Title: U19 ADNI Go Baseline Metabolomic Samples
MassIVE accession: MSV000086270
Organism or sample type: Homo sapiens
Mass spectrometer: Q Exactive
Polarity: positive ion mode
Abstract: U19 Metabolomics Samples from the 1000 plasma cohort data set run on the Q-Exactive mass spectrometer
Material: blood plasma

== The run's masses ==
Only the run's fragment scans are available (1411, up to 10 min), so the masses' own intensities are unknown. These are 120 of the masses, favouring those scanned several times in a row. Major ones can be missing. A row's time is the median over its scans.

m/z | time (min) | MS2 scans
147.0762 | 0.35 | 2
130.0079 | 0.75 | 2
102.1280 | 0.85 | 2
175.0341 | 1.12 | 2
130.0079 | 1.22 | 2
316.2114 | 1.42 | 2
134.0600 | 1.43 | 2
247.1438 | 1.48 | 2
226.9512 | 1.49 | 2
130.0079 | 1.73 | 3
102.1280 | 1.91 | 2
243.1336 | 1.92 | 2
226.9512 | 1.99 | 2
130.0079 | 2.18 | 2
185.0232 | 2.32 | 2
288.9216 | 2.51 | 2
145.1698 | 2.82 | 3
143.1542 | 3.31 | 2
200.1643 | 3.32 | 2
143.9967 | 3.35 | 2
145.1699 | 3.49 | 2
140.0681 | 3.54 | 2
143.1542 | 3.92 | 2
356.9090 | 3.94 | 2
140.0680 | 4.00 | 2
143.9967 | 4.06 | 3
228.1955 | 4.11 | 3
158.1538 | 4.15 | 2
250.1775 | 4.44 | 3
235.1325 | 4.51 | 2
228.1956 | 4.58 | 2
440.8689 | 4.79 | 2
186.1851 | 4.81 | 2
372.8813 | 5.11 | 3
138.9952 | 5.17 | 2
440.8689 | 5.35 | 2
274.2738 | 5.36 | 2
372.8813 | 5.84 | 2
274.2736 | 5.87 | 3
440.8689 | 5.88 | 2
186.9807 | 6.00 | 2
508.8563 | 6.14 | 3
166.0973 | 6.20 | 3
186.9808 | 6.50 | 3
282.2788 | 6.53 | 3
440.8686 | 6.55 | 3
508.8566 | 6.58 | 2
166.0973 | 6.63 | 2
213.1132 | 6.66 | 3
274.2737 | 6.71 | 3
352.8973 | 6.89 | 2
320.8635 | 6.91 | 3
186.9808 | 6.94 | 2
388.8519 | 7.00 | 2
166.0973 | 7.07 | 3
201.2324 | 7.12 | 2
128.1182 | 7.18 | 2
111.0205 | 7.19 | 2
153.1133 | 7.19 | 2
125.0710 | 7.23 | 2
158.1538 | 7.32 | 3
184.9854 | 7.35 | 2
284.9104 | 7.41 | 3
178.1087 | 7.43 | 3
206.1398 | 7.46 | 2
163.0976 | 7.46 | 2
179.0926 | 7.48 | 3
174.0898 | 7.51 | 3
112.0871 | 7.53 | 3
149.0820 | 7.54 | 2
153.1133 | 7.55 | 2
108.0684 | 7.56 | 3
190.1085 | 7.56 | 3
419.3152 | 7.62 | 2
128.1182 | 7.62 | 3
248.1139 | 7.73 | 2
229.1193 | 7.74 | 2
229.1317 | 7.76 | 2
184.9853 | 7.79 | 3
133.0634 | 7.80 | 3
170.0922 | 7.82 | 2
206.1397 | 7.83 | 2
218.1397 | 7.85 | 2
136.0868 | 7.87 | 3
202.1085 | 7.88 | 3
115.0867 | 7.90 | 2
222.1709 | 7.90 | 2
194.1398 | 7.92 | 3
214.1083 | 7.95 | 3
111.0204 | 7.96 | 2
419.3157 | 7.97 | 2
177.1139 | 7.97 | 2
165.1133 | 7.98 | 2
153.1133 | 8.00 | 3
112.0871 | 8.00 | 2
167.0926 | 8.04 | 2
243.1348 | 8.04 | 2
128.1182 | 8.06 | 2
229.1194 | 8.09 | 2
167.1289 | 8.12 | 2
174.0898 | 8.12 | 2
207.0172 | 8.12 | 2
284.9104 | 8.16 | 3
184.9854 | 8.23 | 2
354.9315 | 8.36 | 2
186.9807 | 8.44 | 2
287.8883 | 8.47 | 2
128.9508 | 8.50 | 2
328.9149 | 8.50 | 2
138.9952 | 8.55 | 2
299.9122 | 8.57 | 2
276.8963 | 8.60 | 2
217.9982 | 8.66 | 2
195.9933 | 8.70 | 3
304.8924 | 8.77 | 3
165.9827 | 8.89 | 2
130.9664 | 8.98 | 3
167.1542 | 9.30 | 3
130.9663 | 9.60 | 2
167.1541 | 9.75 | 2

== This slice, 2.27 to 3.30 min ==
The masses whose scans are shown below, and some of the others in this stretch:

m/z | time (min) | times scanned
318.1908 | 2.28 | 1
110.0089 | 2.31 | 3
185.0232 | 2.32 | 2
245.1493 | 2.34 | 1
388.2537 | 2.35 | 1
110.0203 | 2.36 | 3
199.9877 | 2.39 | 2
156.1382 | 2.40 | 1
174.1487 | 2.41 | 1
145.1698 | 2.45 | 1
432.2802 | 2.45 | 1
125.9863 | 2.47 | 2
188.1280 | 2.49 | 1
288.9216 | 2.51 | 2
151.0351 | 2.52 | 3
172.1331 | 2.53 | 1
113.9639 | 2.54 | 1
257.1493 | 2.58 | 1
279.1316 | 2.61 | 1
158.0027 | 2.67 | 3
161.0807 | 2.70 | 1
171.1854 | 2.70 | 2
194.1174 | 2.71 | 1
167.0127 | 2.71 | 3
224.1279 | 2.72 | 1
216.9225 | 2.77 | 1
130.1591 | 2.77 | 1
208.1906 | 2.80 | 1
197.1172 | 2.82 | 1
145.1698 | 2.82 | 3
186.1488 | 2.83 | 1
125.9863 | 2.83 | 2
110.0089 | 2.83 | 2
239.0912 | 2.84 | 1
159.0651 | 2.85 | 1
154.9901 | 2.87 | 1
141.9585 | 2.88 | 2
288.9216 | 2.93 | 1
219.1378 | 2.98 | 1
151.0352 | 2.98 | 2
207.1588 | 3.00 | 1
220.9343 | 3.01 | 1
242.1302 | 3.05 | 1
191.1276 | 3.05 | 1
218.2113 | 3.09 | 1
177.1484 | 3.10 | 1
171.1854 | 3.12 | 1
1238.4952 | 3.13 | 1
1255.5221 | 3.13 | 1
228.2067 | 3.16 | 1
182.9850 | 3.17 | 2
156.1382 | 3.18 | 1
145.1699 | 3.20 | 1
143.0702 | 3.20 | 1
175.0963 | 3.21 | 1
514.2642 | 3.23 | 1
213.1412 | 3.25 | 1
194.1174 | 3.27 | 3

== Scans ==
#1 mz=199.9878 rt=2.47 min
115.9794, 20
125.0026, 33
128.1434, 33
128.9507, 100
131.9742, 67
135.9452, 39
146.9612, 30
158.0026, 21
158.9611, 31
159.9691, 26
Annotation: Likely inorganic or metal-containing ion. Estimated probability 0.80.

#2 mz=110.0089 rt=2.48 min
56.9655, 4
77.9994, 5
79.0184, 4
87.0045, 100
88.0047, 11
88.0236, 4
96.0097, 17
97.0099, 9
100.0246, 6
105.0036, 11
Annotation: Reads as magnesium adduct ion (MgC3H4NO2+). Estimated probability 0.94.

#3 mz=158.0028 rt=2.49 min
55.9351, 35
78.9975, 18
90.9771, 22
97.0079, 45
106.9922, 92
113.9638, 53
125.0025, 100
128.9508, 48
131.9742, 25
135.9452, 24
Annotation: No confident formula. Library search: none.

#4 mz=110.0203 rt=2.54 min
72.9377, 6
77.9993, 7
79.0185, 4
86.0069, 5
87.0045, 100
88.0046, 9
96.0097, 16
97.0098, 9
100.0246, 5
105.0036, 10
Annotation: Likely inorganic or metal-containing ion. Estimated probability 0.91.

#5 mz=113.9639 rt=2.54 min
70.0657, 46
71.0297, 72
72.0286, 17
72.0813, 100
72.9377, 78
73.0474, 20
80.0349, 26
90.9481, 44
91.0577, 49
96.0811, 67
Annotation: No confident formula. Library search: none.

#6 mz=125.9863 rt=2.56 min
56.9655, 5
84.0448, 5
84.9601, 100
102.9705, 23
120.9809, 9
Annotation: Reads as calcium adduct ion (CaC3H4NO2+). Estimated probability 0.65.

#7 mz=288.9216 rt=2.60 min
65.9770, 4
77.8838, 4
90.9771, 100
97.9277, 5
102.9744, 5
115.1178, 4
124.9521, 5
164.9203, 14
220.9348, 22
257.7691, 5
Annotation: Likely inorganic or metal-containing ion. Estimated probability 0.80.

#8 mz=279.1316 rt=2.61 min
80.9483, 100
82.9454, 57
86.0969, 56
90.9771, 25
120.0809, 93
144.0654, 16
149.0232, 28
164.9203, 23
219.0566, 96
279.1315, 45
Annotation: Tentative composition C12H20N2NaO4+. Another ion of the same compound would help confirm this.

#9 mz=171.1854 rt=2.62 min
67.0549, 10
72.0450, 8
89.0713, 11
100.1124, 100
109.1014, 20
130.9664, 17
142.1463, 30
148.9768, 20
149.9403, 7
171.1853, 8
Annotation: C10H23N2+; most likely C10H22N2 as [M+H]+. No structure assigned. Estimated probability 0.85.
Peak formulas, by exact mass:
- 67.0549 C5H7+
- 100.1124 C6H14N+
- 171.1853 precursor

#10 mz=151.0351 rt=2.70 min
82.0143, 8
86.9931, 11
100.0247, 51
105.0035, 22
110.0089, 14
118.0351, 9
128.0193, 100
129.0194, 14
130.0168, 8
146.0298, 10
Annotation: Reads as magnesium adduct ion (MgC5H7N2O2+). Estimated probability 0.79.

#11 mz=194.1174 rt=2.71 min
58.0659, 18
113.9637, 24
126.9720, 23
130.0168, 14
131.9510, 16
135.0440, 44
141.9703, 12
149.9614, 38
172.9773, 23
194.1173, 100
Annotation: The ion is C11H16NO2+. A better scan would help confirm this. Much of the strong signal is not assigned to this ion.

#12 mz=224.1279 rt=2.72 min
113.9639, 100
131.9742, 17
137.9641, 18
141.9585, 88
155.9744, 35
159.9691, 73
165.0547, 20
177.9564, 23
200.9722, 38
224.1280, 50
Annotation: Tentative composition C12H18NO3+. The call may need more than this one scan. Much of the strong signal is not assigned to this ion.

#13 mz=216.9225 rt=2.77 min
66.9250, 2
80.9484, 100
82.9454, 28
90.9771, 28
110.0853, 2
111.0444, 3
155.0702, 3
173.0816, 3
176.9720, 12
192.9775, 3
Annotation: Reads as salt cluster ion (C2O2ClF3Na3+). Estimated probability 0.97.

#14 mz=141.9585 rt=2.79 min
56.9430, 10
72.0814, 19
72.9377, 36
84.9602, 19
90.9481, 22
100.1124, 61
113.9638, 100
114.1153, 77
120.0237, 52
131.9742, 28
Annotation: Likely inorganic or metal-containing ion. Estimated probability 0.80.

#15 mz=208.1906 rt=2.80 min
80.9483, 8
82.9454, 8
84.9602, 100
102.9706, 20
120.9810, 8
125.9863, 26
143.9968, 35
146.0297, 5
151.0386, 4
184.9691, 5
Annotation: Tentative composition C10H26NO3+. Another ion of the same compound would help confirm this. Much of the strong signal is not assigned to this ion.

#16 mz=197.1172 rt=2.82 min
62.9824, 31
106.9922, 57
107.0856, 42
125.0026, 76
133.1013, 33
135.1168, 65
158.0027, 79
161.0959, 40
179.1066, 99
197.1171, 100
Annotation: Likely Loliolide, CC1(C)CC(O)CC2(C)OC(=O)C=C12 (C11H16O3, [M+H]+).

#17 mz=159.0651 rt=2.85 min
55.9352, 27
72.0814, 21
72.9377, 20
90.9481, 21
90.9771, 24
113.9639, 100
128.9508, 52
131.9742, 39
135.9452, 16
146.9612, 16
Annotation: Tentative composition C7H11O4+. Possibly formed in the source. Much of the strong signal is not assigned to this ion.

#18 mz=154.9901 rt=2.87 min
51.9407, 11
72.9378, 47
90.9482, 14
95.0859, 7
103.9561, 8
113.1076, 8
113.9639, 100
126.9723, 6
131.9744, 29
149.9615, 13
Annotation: Likely inorganic or metal-containing ion. Estimated probability 0.80.

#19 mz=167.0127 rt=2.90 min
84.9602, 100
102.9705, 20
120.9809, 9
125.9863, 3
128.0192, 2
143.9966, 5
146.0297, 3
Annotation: Likely inorganic or metal-containing ion. Estimated probability 0.80.

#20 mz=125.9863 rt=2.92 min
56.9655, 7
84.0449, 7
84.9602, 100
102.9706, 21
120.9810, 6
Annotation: Reads as calcium adduct ion (CaC3H4NO2+). Estimated probability 0.65.

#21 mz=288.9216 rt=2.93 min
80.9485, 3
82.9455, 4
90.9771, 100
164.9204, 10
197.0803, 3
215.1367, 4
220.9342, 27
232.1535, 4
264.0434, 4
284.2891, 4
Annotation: Likely inorganic or metal-containing ion. Estimated probability 0.80.

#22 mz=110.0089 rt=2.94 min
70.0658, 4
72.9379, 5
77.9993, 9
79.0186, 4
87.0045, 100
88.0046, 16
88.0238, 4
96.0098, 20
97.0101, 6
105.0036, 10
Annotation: Reads as magnesium adduct ion (MgC3H4NO2+). Estimated probability 0.94.

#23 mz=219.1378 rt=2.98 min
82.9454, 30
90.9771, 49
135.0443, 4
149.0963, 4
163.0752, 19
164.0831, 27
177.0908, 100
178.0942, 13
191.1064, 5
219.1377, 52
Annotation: C14H19O2+; most likely C14H18O2 as [M+H]+. No structure assigned. Estimated probability 0.74.
Possible structures for C14H18O2 [M+H]+ (probability):
- 2,2,7,7-tetramethyl-3,6-dihydrofuro[3,2-g][1]benzofuran, CC1(C)Cc2ccc3c(c2O1)OC(C)(C)C3, p=0.37
- 2,2-dimethyl-7-(2-methylprop-2-enoxy)-3H-1-benzofuran, C=C(C)COc1cccc2c1OC(C)(C)C2, p=0.16
- 3,8-dimethyl-2,3,4,7,8,9-hexahydropyrano[2,3-g]chromene, CC1COc2cc3c(cc2C1)OCC(C)C3, p=0.06
- not listed, p=0.41
Peak formulas, by exact mass:
- 163.0752 C10H11O2+
- 164.0831 C10H12O2+•
- 177.0908 C11H13O2+
- 191.1064 C12H15O2+
- 219.1377 precursor

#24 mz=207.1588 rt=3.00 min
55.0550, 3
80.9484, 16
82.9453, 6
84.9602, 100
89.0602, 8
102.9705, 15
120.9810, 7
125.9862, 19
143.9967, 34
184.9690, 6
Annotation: Tentative composition C10H23O4+. The call may need more than this one scan. Much of the strong signal is not assigned to this ion.

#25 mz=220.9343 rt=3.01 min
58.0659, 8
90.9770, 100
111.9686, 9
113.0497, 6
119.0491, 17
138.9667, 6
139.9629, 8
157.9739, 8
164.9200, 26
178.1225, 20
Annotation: Likely inorganic or metal-containing ion. Estimated probability 0.80.

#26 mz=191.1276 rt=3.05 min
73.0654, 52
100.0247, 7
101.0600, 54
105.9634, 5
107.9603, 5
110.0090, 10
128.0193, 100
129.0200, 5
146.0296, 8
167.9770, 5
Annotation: C9H19O4+; most likely C9H18O4 as [M+H]+. No structure assigned. Estimated probability 0.95.
Possible structures for C9H18O4 [M+H]+ (probability):
- 1-(1-methoxypropan-2-yloxy)propan-2-yl acetate, COCC(C)OCC(C)OC(C)=O, p=0.35
- not listed, p=0.65
Peak formulas, by exact mass:
- 73.0654 C4H9O+
- 101.0600 C5H9O2+

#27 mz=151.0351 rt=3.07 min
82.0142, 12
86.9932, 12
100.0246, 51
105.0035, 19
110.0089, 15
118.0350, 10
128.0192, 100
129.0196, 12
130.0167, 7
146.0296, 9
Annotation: Reads as magnesium adduct ion (MgC5H7N2O2+). Estimated probability 0.79.

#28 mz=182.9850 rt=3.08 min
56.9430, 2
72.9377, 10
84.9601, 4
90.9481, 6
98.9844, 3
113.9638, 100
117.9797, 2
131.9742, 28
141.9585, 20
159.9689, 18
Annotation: Likely inorganic or metal-containing ion. Estimated probability 0.80.

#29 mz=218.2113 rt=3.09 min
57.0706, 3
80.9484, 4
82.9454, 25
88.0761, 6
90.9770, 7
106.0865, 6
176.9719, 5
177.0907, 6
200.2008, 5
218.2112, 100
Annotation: The ion is C12H28NO2+.

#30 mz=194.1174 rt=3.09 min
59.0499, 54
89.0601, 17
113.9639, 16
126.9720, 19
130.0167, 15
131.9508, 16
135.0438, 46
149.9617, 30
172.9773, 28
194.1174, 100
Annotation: The ion is C11H16NO2+. A better scan would help confirm this.

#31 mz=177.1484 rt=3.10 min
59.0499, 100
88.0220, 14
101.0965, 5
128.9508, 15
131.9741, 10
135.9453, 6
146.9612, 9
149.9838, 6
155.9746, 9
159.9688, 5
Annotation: Tentative composition C9H21O3+. Estimated probability 0.85. Class: Organooxygen compounds.
Peak formulas, by exact mass:
- 59.0499 C3H7O+
- 101.0965 C6H13O+

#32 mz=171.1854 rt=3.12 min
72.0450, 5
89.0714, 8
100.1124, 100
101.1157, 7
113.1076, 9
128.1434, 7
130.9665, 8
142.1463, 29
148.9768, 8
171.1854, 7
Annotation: C10H23N2+; most likely C10H22N2 as [M+H]+. No structure assigned. Estimated probability 0.89.
Possible structures for C10H22N2 [M+H]+ (probability):
- N,N,N',N'-tetraethylethene-1,2-diamine, CCN(C=CN(CC)CC)CC, p=0.17
- not listed, p=0.83
Peak formulas, by exact mass:
- 100.1124 C6H14N+
- 113.1076 C6H13N2+
- 128.1434 C8H18N+
- 171.1854 precursor

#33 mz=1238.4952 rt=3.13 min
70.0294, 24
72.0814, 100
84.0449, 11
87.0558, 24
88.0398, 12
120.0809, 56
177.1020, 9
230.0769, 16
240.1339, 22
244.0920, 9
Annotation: Fragments with one fitting formula: 120.0809 C8H10N+, 88.0398 C3H6NO2+, 87.0558 C3H7N2O+, 84.0449 C4H6NO+. No confident formula. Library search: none.

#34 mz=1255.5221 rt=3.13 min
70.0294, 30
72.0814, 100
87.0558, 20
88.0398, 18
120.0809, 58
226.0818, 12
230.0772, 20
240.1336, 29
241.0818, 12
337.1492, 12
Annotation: Fragments with one fitting formula: 120.0809 C8H10N+, 88.0398 C3H6NO2+, 87.0558 C3H7N2O+. No confident formula. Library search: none.

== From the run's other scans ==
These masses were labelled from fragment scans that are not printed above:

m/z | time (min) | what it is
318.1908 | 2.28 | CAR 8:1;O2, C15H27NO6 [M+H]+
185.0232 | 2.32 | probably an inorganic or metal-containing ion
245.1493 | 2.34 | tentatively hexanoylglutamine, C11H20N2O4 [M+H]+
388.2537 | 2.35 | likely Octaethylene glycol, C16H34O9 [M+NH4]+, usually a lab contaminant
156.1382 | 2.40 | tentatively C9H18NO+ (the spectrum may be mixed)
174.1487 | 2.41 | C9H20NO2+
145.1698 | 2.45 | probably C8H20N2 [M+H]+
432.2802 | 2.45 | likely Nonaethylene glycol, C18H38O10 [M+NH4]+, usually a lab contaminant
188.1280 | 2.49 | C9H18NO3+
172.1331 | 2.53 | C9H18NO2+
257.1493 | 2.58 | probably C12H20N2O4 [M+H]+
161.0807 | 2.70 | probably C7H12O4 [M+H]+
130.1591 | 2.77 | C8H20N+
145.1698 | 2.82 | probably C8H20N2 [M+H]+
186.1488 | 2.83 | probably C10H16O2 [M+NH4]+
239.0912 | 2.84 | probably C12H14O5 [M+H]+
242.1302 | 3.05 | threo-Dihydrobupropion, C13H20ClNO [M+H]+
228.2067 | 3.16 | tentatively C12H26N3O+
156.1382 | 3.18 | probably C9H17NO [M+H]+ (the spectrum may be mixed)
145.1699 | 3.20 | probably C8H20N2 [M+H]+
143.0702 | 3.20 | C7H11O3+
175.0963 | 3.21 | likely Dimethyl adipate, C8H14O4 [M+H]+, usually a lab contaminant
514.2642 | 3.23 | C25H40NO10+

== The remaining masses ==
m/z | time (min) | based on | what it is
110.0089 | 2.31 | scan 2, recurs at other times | probably a magnesium adduct ion (perhaps background, or a peak's tail)
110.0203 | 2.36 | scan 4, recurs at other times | probably an inorganic or metal-containing ion (perhaps background, or a peak's tail)
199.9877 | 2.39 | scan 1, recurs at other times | probably an inorganic or metal-containing ion (perhaps background, or a peak's tail)
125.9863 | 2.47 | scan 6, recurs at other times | probably a calcium adduct ion (perhaps background, or a peak's tail)
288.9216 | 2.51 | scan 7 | probably an inorganic or metal-containing ion
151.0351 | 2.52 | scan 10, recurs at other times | probably a magnesium adduct ion (perhaps background, or a peak's tail)
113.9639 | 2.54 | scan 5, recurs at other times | unknown (perhaps background, or a peak's tail)
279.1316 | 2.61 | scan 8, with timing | probably [M+Na]+ of the molecule that gives 257.1493 (C12H20N2O4)
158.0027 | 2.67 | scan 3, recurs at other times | unknown (perhaps background, or a peak's tail)
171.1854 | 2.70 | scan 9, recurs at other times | probably C10H22N2 [M+H]+ (perhaps background, or a peak's tail)
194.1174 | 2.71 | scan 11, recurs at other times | probably C11H16NO2+ (the spectrum may be mixed) (perhaps background, or a peak's tail)
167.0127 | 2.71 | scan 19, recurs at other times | probably an inorganic or metal-containing ion (perhaps background, or a peak's tail)
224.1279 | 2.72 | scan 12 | tentatively C12H18NO3+ (the spectrum may be mixed)
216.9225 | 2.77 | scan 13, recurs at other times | probably a salt cluster ion (perhaps background, or a peak's tail)
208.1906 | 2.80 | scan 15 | tentatively C10H26NO3+ (the spectrum may be mixed)
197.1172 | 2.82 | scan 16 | likely Loliolide, C11H16O3 [M+H]+
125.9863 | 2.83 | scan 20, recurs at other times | probably a calcium adduct ion (perhaps background, or a peak's tail)
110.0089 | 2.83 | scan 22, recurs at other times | probably a magnesium adduct ion (perhaps background, or a peak's tail)
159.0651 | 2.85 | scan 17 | tentatively C7H11O4+ (the spectrum may be mixed)
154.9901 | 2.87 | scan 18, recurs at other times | probably an inorganic or metal-containing ion (perhaps background, or a peak's tail)
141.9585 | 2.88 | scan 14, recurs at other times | probably an inorganic or metal-containing ion (perhaps background, or a peak's tail)
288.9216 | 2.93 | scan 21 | probably an inorganic or metal-containing ion
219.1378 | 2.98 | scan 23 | probably C14H18O2 [M+H]+
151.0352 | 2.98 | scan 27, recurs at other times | probably a magnesium adduct ion (perhaps background, or a peak's tail)
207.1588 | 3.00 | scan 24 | tentatively C10H23O4+ (the spectrum may be mixed)
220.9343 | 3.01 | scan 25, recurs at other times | probably an inorganic or metal-containing ion (perhaps background, or a peak's tail)
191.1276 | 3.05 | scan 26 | probably C9H18O4 [M+H]+
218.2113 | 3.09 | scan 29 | probably C12H28NO2+
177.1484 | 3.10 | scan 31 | tentatively C9H21O3+
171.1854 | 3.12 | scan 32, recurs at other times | probably C10H22N2 [M+H]+ (perhaps background, or a peak's tail)
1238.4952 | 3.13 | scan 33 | unknown
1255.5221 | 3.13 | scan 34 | unknown
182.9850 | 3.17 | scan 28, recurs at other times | probably an inorganic or metal-containing ion (perhaps background, or a peak's tail)
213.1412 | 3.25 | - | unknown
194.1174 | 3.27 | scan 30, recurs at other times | probably C11H16NO2+ (perhaps background, or a peak's tail)

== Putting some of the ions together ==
- At 2.58 min, 2 masses probably come from one molecule, C12H20N2O4: 257.1493 [M+H]+ and 279.1316 [M+Na]+.